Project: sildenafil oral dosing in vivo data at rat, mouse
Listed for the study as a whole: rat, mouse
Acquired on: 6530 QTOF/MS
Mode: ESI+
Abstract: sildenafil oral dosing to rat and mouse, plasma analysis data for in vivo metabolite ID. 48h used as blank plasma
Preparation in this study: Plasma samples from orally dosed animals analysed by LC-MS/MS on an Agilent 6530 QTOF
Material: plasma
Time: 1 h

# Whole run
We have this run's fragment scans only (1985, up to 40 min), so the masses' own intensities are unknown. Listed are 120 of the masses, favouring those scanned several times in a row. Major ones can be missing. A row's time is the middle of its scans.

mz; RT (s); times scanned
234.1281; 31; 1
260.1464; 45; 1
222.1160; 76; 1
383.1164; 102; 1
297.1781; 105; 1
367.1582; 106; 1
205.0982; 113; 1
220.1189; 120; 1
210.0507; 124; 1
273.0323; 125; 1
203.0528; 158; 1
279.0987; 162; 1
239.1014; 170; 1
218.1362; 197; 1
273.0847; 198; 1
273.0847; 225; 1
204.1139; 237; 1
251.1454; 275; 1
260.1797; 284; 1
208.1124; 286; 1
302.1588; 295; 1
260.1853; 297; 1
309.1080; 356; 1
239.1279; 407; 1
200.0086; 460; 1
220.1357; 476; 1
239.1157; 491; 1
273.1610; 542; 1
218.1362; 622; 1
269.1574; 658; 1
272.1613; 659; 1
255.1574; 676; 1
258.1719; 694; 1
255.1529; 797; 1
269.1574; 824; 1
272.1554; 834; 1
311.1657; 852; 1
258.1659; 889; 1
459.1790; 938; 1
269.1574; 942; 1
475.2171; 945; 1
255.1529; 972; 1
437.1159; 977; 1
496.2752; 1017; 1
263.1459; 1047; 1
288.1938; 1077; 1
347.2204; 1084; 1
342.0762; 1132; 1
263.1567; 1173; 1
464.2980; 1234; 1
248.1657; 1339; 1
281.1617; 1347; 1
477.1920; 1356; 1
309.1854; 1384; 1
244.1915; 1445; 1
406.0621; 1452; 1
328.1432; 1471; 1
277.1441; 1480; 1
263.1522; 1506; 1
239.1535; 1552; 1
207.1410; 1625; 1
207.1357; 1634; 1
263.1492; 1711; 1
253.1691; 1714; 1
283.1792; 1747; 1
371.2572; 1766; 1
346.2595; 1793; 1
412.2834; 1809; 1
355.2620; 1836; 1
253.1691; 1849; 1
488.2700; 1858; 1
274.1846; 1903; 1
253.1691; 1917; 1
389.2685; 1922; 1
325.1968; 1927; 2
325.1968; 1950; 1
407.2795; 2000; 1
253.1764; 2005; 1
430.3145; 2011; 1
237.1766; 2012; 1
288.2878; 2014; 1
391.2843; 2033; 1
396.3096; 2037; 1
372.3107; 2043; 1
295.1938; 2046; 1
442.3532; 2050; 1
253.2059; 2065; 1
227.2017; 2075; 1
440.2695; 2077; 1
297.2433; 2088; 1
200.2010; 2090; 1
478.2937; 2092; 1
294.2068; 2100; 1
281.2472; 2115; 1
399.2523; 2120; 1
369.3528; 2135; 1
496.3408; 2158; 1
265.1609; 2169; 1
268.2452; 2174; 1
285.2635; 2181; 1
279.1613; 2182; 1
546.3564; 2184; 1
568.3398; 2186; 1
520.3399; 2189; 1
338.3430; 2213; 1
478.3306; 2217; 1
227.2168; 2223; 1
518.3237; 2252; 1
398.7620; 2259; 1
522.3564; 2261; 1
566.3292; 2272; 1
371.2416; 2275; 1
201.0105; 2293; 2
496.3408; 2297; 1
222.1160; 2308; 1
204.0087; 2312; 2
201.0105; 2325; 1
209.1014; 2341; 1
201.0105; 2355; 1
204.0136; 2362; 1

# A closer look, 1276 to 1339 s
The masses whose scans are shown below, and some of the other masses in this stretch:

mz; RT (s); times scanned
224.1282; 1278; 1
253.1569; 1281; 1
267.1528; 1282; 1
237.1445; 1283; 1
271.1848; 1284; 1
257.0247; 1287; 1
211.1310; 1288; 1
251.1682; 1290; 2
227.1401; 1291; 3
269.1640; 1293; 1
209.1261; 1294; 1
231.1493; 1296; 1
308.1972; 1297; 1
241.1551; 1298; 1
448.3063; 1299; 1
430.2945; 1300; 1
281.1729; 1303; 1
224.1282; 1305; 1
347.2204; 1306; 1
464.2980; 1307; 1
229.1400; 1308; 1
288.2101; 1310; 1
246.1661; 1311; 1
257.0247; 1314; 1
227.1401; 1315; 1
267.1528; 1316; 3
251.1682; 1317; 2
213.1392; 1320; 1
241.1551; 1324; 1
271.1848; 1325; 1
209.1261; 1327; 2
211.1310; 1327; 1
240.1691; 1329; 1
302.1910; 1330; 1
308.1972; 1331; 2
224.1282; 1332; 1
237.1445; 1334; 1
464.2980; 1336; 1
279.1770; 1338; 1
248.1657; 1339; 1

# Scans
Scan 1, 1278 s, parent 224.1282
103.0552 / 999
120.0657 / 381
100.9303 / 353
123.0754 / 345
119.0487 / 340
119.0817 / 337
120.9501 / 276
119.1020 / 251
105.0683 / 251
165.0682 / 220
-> Tentative composition C12H18NO3+. Some main peaks are unassigned, so the spectrum may be mixed.

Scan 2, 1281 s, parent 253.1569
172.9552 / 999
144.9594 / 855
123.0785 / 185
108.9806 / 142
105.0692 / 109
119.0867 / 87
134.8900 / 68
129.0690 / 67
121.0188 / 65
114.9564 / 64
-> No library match. Formula: undetermined.

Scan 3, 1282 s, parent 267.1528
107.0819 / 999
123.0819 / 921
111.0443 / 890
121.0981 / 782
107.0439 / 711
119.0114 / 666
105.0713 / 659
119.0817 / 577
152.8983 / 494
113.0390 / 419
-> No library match. Formula: undetermined.

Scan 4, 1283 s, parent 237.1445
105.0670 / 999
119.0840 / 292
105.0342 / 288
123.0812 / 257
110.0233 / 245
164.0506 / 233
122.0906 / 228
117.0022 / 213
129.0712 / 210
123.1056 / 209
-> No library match. Formula: undetermined.

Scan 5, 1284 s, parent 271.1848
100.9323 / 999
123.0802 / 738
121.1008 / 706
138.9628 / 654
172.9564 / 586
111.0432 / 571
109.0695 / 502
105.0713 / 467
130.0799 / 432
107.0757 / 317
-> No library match. Formula: undetermined. Small ions: 121.1008 C9H13+.

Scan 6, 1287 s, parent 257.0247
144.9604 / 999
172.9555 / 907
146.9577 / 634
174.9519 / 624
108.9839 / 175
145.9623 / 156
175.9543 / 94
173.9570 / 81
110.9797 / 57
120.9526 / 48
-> Reads as inorganic or metal-containing ion.

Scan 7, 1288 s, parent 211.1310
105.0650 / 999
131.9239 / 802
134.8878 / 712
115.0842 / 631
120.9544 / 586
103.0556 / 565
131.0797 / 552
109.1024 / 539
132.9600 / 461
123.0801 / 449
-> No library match. Formula: undetermined.

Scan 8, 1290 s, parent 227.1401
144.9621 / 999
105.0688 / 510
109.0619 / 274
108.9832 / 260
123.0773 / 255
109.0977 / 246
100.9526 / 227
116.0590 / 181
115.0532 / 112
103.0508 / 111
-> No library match. Formula: undetermined. Small ions: 103.0508 C3H7N2O2+.

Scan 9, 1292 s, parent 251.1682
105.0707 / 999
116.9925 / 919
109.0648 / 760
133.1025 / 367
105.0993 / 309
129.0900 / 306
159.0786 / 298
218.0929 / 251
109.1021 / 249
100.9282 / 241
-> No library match. Formula: undetermined.

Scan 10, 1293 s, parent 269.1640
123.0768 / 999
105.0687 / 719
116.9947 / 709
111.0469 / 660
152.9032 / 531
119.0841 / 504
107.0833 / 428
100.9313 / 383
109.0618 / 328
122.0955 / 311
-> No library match. Formula: undetermined.

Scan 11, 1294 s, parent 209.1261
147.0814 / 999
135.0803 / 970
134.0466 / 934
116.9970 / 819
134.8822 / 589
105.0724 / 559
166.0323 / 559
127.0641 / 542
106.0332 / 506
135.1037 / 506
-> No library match. Formula: undetermined. Small ions: 134.0466 C5H4N5+.

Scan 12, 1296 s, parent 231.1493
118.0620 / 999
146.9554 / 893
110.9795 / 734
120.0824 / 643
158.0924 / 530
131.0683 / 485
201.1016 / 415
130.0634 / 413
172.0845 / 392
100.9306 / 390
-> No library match. Formula: undetermined.

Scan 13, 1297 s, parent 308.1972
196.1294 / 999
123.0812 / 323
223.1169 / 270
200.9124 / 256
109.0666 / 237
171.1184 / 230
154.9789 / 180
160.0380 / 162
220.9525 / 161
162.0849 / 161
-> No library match. Formula: undetermined.

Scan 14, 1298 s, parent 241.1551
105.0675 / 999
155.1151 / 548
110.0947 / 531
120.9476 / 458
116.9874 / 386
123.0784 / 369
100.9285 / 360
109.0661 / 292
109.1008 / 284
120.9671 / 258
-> Tentative composition C12H21N2O3+. Some main peaks are unassigned, so the spectrum may be mixed.

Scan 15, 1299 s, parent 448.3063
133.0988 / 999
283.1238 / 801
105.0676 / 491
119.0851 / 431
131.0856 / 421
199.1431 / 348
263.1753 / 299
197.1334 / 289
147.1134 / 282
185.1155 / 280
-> Ion formula C26H42NO5+; adduct and structure open. Some main peaks are unassigned, so the spectrum may be mixed.

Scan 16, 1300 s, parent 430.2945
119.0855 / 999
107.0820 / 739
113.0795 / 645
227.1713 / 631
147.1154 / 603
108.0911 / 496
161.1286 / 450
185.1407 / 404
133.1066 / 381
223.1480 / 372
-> Tentative composition C26H40NO4+. A better scan would help confirm this. Some main peaks are unassigned, so the spectrum may be mixed.

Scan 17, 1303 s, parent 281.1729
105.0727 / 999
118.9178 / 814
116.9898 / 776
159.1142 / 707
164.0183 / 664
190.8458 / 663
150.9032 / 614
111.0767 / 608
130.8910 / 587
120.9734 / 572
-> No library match. Formula: undetermined.

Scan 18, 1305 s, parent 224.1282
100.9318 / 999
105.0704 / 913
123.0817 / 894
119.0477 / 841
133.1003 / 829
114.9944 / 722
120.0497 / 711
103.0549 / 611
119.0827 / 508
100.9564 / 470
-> Tentative composition C12H18NO3+. A better scan would help confirm this. Some main peaks are unassigned, so the spectrum may be mixed.

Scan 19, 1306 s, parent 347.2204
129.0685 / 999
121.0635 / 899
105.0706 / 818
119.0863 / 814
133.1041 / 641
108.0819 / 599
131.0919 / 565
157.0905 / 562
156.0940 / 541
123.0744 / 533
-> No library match. Formula: undetermined.

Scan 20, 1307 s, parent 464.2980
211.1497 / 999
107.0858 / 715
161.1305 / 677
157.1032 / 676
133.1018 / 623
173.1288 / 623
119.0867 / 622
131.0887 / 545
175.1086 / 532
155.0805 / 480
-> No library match. Formula: undetermined. Small ions: 173.1288 C8H17N2O2+, 107.0858 C8H11+.

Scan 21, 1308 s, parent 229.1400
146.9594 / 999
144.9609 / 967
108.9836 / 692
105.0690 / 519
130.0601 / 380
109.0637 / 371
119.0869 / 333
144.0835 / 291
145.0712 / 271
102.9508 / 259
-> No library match. Formula: undetermined.

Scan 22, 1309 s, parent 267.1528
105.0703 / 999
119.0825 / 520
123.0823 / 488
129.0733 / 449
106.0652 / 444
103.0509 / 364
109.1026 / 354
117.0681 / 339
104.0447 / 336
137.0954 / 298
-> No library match. Formula: undetermined. Small ions: 106.0652 C7H8N+, 105.0703 C8H9+.

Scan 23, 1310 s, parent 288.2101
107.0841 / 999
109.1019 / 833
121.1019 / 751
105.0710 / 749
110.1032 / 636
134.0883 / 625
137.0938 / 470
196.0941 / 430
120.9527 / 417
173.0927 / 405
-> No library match. Formula: undetermined.

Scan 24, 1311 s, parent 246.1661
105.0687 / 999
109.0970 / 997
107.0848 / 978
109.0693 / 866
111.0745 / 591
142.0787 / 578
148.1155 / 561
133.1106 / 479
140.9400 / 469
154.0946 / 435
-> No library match. Formula: undetermined.

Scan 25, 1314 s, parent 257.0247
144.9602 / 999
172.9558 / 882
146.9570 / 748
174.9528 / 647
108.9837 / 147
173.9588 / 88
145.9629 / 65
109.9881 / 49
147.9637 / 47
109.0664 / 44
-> Reads as inorganic or metal-containing ion.

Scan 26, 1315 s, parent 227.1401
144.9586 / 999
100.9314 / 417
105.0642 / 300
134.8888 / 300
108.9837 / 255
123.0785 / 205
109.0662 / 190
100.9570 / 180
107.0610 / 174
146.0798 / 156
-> Tentative composition C11H19N2O3+. Another ion of the same compound would help confirm this. Some main peaks are unassigned, so the spectrum may be mixed.

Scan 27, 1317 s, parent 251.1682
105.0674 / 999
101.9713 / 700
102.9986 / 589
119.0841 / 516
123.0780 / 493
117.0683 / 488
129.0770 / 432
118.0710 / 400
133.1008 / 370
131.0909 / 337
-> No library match. Formula: undetermined.

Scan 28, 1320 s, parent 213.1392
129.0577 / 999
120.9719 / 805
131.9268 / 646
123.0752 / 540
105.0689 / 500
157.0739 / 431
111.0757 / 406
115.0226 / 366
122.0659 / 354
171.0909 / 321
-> Tentative composition C14H17N2+. Some main peaks are unassigned, so the spectrum may be mixed.

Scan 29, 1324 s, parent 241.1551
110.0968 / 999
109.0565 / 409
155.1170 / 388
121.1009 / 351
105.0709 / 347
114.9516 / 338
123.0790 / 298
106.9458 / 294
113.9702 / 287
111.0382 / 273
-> Tentative composition C12H21N2O3+. Some main peaks are unassigned, so the spectrum may be mixed.

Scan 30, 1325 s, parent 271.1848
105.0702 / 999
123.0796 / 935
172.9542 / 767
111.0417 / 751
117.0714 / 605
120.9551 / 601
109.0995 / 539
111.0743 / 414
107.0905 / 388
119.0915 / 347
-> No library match. Formula: undetermined.

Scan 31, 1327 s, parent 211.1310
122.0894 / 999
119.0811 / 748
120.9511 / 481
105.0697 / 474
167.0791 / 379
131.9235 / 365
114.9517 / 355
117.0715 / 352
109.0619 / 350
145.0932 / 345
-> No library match. Formula: undetermined. Small ions: 105.0697 C8H9+.

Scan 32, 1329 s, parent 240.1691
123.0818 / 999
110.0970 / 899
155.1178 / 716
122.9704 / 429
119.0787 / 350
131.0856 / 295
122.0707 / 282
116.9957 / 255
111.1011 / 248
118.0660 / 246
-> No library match. Formula: undetermined. Small ions: 155.1178 C8H15N2O+.

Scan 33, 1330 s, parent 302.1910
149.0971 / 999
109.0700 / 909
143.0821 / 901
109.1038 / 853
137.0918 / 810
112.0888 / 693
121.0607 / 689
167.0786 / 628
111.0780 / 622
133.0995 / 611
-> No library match. Formula: undetermined. Small ions: 143.0821 C6H11N2O2+.

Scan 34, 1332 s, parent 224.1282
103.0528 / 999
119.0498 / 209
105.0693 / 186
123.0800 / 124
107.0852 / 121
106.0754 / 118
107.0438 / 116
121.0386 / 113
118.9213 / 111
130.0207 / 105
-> Tentative composition C12H18NO3+.

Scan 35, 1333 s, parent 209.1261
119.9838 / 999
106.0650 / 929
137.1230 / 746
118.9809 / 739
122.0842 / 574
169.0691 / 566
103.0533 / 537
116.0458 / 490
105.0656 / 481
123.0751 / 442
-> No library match. Formula: undetermined. Small ions: 105.0656 C3H9N2O2+.

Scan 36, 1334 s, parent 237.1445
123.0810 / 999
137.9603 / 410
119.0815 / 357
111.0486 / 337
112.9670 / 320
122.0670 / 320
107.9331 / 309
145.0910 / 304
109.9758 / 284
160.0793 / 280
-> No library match. Formula: undetermined. Small ions: 119.0815 C4H11N2O2+.

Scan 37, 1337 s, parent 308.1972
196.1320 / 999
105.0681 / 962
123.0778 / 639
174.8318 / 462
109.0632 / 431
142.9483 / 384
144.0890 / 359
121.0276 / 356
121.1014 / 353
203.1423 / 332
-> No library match. Formula: undetermined. Small ions: 121.1014 C9H13+.

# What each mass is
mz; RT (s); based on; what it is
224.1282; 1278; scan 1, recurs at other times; tentatively C12H18NO3+ (the spectrum may be mixed) (perhaps background, or a peak's tail)
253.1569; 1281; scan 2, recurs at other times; unassigned (perhaps background, or a peak's tail)
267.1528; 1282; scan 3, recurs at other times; unassigned (perhaps background, or a peak's tail)
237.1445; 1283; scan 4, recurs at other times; unassigned (perhaps background, or a peak's tail)
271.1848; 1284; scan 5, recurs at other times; unassigned (perhaps background, or a peak's tail)
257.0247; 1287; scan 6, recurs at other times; probably an inorganic or metal-containing ion (perhaps background, or a peak's tail)
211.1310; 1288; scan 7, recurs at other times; unassigned (perhaps background, or a peak's tail)
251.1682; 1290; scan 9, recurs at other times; unassigned (perhaps background, or a peak's tail)
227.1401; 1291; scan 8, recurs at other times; unassigned (perhaps background, or a peak's tail)
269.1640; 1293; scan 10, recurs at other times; unassigned (perhaps background, or a peak's tail)
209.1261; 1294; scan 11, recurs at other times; unassigned (perhaps background, or a peak's tail)
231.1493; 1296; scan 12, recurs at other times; unassigned (perhaps background, or a peak's tail)
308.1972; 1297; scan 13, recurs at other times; unassigned (perhaps background, or a peak's tail)
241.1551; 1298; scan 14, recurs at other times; tentatively C12H21N2O3+ (the spectrum may be mixed) (perhaps background, or a peak's tail)
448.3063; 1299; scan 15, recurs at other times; probably C26H42NO5+ (the spectrum may be mixed) (perhaps background, or a peak's tail)
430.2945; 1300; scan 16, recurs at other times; tentatively C26H40NO4+ (the spectrum may be mixed) (perhaps background, or a peak's tail)
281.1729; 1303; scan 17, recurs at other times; unassigned (perhaps background, or a peak's tail)
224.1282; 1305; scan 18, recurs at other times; tentatively C12H18NO3+ (the spectrum may be mixed) (perhaps background, or a peak's tail)
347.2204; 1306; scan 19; unassigned
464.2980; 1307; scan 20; unassigned
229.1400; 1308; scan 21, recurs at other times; unassigned (perhaps background, or a peak's tail)
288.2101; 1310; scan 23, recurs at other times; unassigned (perhaps background, or a peak's tail)
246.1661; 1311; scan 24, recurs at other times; unassigned (perhaps background, or a peak's tail)
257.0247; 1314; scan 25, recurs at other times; probably an inorganic or metal-containing ion (perhaps background, or a peak's tail)
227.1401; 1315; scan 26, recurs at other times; tentatively C11H19N2O3+ (the spectrum may be mixed) (perhaps background, or a peak's tail)
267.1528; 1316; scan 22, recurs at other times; unassigned (perhaps background, or a peak's tail)
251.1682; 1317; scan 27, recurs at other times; unassigned (perhaps background, or a peak's tail)
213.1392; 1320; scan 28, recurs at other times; tentatively C14H17N2+ (the spectrum may be mixed) (perhaps background, or a peak's tail)
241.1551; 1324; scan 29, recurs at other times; tentatively C12H21N2O3+ (the spectrum may be mixed) (perhaps background, or a peak's tail)
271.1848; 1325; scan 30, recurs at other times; unassigned (perhaps background, or a peak's tail)
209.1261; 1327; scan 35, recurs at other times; unassigned (perhaps background, or a peak's tail)
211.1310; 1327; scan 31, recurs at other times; unassigned (perhaps background, or a peak's tail)
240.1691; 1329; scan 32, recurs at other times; unassigned (perhaps background, or a peak's tail)
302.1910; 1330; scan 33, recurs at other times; unassigned (perhaps background, or a peak's tail)
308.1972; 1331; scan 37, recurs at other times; unassigned (perhaps background, or a peak's tail)
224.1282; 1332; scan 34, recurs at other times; tentatively C12H18NO3+ (perhaps background, or a peak's tail)
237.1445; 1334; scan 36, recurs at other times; unassigned (perhaps background, or a peak's tail)
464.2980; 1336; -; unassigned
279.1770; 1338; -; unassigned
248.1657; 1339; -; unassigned